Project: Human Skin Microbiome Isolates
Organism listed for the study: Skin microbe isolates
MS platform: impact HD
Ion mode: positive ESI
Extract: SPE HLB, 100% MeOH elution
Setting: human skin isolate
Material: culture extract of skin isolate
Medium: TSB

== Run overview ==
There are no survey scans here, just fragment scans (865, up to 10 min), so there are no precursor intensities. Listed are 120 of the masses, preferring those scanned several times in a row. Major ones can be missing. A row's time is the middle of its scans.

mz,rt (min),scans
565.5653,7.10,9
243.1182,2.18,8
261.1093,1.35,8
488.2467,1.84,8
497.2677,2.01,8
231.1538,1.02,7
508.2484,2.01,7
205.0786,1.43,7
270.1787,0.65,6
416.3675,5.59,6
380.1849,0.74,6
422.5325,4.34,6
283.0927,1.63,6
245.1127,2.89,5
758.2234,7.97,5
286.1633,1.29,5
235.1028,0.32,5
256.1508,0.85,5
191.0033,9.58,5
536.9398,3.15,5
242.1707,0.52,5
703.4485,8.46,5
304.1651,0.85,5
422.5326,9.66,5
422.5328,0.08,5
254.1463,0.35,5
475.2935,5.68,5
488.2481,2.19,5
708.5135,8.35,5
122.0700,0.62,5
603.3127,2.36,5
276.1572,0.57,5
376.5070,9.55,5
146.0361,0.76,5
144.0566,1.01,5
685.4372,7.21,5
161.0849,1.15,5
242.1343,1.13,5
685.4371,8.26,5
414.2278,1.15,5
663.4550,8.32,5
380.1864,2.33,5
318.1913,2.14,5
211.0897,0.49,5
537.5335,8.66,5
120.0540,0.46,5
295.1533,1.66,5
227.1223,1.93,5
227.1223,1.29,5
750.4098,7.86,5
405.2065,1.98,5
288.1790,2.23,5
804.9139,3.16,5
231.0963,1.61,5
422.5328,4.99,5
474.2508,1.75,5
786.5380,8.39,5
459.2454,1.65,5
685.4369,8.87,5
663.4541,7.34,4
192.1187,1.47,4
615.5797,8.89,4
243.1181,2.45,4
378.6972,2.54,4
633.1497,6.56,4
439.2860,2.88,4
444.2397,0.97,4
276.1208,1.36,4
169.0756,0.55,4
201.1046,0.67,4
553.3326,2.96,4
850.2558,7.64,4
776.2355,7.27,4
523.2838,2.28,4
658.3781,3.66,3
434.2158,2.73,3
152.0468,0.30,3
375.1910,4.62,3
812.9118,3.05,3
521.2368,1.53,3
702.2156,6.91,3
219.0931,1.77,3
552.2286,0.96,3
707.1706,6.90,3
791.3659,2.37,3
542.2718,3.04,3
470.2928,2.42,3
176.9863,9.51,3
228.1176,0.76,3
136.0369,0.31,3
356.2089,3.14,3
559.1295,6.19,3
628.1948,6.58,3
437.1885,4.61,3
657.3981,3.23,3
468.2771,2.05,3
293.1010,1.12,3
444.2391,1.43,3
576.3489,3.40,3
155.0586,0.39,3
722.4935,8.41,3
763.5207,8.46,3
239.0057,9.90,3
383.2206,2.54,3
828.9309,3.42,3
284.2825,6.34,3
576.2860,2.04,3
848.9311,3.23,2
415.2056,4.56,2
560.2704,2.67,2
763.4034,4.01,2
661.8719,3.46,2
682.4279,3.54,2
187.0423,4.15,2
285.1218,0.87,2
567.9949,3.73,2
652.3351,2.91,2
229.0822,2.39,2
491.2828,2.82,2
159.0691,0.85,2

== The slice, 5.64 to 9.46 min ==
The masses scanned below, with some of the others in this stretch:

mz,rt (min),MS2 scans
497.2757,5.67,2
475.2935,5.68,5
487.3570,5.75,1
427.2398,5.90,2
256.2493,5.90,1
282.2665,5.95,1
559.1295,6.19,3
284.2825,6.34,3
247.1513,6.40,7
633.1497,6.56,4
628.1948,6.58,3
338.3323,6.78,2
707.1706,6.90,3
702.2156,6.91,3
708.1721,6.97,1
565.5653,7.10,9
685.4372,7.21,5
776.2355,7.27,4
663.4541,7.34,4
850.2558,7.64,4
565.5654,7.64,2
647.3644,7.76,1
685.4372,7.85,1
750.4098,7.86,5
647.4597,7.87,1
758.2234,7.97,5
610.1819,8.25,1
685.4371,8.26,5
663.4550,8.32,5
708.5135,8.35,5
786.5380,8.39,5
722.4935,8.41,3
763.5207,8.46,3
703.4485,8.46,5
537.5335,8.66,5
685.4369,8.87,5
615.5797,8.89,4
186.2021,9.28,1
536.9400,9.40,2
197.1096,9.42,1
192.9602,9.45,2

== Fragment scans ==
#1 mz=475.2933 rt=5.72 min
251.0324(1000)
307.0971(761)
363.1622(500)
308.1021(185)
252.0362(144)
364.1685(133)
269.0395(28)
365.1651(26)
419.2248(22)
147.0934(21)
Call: Tentative composition C26H35N8O+. This ion alone may not settle the call. Much of the strong signal is not assigned to this ion.

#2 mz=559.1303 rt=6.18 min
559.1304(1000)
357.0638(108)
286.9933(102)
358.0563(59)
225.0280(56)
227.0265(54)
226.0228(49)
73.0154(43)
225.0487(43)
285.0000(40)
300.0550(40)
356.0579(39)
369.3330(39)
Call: Tentative composition C26H25ClN6NaO3S+. A better scan would help confirm this. (p = 0.69).
Structure candidates for C26H25ClN6O3S [M+Na]+, most likely first:
  N#CCCN(C1CCCC1)S(=O)(=O)c1ccc(Nc2ncc3c(n2)-c2ccc(Cl)cc2NC(=O)C3)cc1 8%
  [C-]#[N+]CCN(C1CCCC1)S(=O)(=O)c1ccc(Nc2ncc3c(n2)-c2ccc(Cl)cc2NC(=O)C3)cc1 3%
  other 89%
Peak formulas, by exact mass:
  226.0228 C9H5N3NaO3+
  559.1304 C26H25ClN6NaO3S+ precursor

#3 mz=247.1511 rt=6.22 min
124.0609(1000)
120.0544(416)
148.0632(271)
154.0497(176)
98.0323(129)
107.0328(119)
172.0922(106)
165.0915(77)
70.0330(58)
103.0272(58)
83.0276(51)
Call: Not annotated.

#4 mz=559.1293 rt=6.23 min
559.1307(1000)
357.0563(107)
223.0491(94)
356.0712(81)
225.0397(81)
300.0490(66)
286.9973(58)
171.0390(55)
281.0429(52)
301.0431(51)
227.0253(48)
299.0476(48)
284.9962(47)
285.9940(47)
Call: Tentative composition C26H25ClN6NaO3S+. A better scan would help confirm this. (p = 0.69).
Structure candidates for C26H25ClN6O3S [M+Na]+, most likely first:
  N#CCCN(C1CCCC1)S(=O)(=O)c1ccc(Nc2ncc3c(n2)-c2ccc(Cl)cc2NC(=O)C3)cc1 8%
  [C-]#[N+]CCN(C1CCCC1)S(=O)(=O)c1ccc(Nc2ncc3c(n2)-c2ccc(Cl)cc2NC(=O)C3)cc1 3%
  other 89%
Peak formulas, by exact mass:
  225.0397 C8H11ClN2NaO2+
  559.1307 C26H25ClN6NaO3S+ precursor

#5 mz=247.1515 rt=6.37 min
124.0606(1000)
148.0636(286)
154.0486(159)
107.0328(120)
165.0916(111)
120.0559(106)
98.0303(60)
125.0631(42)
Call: Not annotated.

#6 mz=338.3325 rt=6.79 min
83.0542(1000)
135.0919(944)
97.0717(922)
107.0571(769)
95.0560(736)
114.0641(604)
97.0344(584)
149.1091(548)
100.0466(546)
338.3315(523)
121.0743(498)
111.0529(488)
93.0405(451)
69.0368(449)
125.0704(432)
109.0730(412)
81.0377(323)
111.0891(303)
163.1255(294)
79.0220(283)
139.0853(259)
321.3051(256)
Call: Neutral losses: NH3 to 321.3051. Fragments with one fitting formula: 135.0919 C8H11N2+.

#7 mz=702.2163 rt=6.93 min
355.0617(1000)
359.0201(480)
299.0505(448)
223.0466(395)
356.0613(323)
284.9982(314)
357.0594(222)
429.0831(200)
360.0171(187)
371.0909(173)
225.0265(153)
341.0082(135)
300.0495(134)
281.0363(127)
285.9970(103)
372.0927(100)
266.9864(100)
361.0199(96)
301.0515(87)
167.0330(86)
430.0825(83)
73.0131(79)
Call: Unassigned.

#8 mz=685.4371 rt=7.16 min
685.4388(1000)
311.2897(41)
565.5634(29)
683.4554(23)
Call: Tentative composition C37H67O7P2+. A better scan would help confirm this.

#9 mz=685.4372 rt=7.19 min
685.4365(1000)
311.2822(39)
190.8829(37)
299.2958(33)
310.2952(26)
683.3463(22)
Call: Tentative composition C37H67O7P2+. A better scan would help confirm this.

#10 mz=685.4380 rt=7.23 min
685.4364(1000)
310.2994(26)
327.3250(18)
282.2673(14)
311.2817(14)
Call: Tentative composition C37H67O7P2+. A better scan would help confirm this.

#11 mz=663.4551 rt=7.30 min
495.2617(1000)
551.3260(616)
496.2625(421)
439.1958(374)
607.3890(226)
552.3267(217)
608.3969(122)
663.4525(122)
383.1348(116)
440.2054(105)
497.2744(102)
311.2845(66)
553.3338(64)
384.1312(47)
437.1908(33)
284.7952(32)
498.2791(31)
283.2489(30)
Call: The ion is C42H64O4P+. A better scan would help confirm this.

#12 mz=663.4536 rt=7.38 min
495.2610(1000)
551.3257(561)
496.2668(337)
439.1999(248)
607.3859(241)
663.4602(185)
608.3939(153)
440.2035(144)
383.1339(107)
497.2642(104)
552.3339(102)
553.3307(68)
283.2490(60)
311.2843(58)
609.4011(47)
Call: The ion is C42H64O4P+. A better scan would help confirm this.

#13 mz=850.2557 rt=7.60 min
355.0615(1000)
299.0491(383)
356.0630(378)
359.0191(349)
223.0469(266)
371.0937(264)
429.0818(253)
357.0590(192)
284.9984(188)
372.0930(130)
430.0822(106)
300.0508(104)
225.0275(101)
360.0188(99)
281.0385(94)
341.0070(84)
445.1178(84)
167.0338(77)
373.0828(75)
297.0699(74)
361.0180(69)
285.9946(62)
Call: Tentative composition C42H44NO18+. This ion alone may not settle the call. (p = 0.80).
Peak formulas, by exact mass:
  167.0338 C8H7O4+
  223.0469 C10H9NO5+•
  225.0275 C9H7NO6+•
  360.0188 C12H10NO12+
  361.0180 C16H9O10+
  372.0930 C15H18NO10+
  429.0818 C21H17O10+
  445.1178 C15H25O15+

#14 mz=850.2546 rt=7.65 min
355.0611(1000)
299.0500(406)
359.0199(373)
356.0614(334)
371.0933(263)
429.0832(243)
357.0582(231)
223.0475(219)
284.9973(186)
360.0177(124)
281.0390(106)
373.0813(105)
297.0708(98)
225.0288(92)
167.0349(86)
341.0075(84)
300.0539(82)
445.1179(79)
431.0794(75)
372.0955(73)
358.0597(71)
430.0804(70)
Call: Tentative composition C42H44NO18+. This ion alone may not settle the call. (p = 0.77).
Peak formulas, by exact mass:
  167.0349 C8H7O4+
  223.0475 C10H9NO5+•
  356.0614 C14H14NO10+
  360.0177 C9H12O15+•
  429.0832 C24H15NO7+•
  445.1179 C15H25O15+

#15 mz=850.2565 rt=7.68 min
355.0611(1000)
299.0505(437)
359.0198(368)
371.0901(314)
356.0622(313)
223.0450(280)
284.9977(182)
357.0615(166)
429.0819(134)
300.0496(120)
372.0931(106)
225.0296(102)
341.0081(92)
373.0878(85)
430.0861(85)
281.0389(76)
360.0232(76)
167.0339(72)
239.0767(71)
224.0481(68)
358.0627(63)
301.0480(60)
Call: Tentative composition C42H44NO18+. This ion alone may not settle the call. (p = 0.78).
Peak formulas, by exact mass:
  167.0339 C8H7O4+
  223.0450 C7H11O8+
  239.0767 C8H15O8+
  300.0496 C15H10NO6+
  357.0615 C18H13O8+
  429.0819 C21H17O10+

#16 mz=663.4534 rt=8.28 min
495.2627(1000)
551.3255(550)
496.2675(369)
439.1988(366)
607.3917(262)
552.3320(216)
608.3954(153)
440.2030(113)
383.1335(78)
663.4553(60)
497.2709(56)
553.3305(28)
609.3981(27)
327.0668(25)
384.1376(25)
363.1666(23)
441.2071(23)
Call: The ion is C42H64O4P+. A better scan would help confirm this.

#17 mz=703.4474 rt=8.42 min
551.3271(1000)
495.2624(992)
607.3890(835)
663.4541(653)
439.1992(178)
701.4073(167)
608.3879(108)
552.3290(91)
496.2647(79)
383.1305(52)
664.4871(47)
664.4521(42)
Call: Tentative composition C42H65NaO5P+. (p = 0.87).
Peak formulas, by exact mass:
  495.2624 C28H41NaO4P+
  663.4541 C42H64O4P+ (HNaO lost)

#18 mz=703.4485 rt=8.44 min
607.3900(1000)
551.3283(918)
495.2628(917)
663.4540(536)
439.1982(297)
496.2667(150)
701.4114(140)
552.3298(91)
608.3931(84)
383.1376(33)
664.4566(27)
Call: Tentative composition C42H65NaO5P+. (p = 0.87).
Peak formulas, by exact mass:
  495.2628 C28H41NaO4P+
  551.3283 C34H48O4P+
  663.4540 C42H64O4P+ (HNaO lost)

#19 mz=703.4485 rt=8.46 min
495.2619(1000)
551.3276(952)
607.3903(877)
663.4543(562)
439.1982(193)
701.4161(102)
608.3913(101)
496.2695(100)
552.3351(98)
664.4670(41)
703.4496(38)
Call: Tentative composition C42H65NaO5P+. (p = 0.87).
Peak formulas, by exact mass:
  495.2619 C28H41NaO4P+
  663.4543 C42H64O4P+ (HNaO lost)
  703.4496 C42H65NaO5P+ precursor

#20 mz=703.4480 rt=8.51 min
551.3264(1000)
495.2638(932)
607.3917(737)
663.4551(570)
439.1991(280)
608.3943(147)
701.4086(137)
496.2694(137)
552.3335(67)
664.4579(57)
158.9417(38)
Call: Tentative composition C42H65NaO5P+. (p = 0.87).
Peak formulas, by exact mass:
  495.2638 C28H41NaO4P+
  551.3264 C32H49NaO4P+
  607.3917 C38H56O4P+ (C4H9NaO lost)
  663.4551 C42H64O4P+ (HNaO lost)

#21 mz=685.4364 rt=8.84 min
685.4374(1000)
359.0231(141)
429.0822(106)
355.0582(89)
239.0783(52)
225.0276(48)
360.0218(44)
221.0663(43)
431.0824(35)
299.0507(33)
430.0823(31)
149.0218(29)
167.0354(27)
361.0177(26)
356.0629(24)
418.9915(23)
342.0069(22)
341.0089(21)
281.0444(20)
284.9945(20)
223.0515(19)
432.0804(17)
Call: Tentative composition C42H63NaO4P+. This ion alone may not settle the call.

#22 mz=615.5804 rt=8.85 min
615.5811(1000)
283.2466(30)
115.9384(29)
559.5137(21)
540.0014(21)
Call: Tentative composition C38H76N2NaO2+. A better scan would help confirm this.

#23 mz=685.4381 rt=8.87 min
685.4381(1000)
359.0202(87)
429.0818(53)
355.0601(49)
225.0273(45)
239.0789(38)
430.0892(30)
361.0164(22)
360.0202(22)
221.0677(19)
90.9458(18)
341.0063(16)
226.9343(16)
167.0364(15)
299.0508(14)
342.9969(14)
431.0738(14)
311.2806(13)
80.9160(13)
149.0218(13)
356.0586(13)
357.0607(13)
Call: Tentative composition C42H63NaO4P+. This ion alone may not settle the call.

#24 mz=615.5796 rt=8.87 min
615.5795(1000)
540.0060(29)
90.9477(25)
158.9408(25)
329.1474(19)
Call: Tentative composition C38H76N2NaO2+. A better scan would help confirm this.

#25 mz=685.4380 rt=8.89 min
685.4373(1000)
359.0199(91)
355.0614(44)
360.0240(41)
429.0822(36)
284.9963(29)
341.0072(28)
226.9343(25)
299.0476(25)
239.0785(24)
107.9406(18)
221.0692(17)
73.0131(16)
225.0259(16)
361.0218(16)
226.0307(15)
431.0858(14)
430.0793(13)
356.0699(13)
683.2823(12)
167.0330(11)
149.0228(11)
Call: The ion is C42H63NaO4P+. This ion alone may not settle the call.

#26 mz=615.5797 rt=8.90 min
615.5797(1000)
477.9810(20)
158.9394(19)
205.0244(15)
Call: Tentative composition C38H76N2NaO2+. A better scan would help confirm this.

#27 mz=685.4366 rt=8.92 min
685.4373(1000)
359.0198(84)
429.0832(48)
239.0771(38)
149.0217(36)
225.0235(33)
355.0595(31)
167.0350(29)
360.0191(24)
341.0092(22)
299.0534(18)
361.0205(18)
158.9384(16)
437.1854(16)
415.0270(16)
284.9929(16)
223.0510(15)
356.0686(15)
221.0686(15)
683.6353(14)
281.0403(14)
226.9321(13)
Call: Tentative composition C42H63NaO4P+. This ion alone may not settle the call.

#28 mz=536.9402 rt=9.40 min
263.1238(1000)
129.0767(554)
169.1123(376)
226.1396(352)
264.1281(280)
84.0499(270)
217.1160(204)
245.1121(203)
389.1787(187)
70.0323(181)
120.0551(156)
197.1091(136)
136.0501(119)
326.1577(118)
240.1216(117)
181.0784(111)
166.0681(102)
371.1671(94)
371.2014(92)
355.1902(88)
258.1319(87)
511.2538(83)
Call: Fragments with one fitting formula: 136.0501 C6H6N3O+.

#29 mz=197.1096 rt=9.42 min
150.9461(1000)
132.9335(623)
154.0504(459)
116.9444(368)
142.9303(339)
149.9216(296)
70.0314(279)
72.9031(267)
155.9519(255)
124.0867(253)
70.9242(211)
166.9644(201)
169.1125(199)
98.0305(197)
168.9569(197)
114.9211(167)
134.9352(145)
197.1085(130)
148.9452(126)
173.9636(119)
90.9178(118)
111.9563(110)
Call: Likely inorganic or metal-containing ion. A better scan would help confirm this. (p = 0.78)

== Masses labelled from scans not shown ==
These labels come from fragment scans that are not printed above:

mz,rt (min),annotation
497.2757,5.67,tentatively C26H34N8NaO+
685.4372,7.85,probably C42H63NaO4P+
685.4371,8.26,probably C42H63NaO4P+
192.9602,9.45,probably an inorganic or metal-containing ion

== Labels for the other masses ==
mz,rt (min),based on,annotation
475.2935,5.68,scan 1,tentatively C26H35N8O+ (the spectrum may be mixed)
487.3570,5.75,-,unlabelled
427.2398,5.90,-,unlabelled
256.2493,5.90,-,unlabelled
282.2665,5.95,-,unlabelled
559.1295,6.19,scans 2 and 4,tentatively C26H25ClN6NaO3S+
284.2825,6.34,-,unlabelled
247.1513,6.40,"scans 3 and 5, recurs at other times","unlabelled (perhaps background, or a peak's tail)"
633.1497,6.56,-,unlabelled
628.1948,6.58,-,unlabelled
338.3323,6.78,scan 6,unlabelled
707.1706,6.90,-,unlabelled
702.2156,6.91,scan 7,unlabelled
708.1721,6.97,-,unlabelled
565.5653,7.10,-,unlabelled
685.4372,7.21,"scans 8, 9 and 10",tentatively C37H67O7P2+
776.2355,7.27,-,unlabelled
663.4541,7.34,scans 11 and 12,probably C42H64O4P+
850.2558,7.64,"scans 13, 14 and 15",tentatively C42H44NO18+
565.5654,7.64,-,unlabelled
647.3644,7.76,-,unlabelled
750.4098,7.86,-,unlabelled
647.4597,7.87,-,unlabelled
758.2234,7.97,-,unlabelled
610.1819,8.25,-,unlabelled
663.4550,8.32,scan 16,probably C42H64O4P+
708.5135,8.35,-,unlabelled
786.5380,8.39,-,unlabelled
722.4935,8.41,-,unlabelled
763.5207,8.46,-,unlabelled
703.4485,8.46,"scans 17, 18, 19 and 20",tentatively C42H65NaO5P+
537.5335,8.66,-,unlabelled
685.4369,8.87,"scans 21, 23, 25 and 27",tentatively C42H63NaO4P+
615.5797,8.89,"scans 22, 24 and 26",tentatively C38H76N2NaO2+
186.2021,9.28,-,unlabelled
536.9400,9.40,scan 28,unlabelled
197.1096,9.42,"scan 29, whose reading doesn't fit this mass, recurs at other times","unlabelled (perhaps background, or a peak's tail)"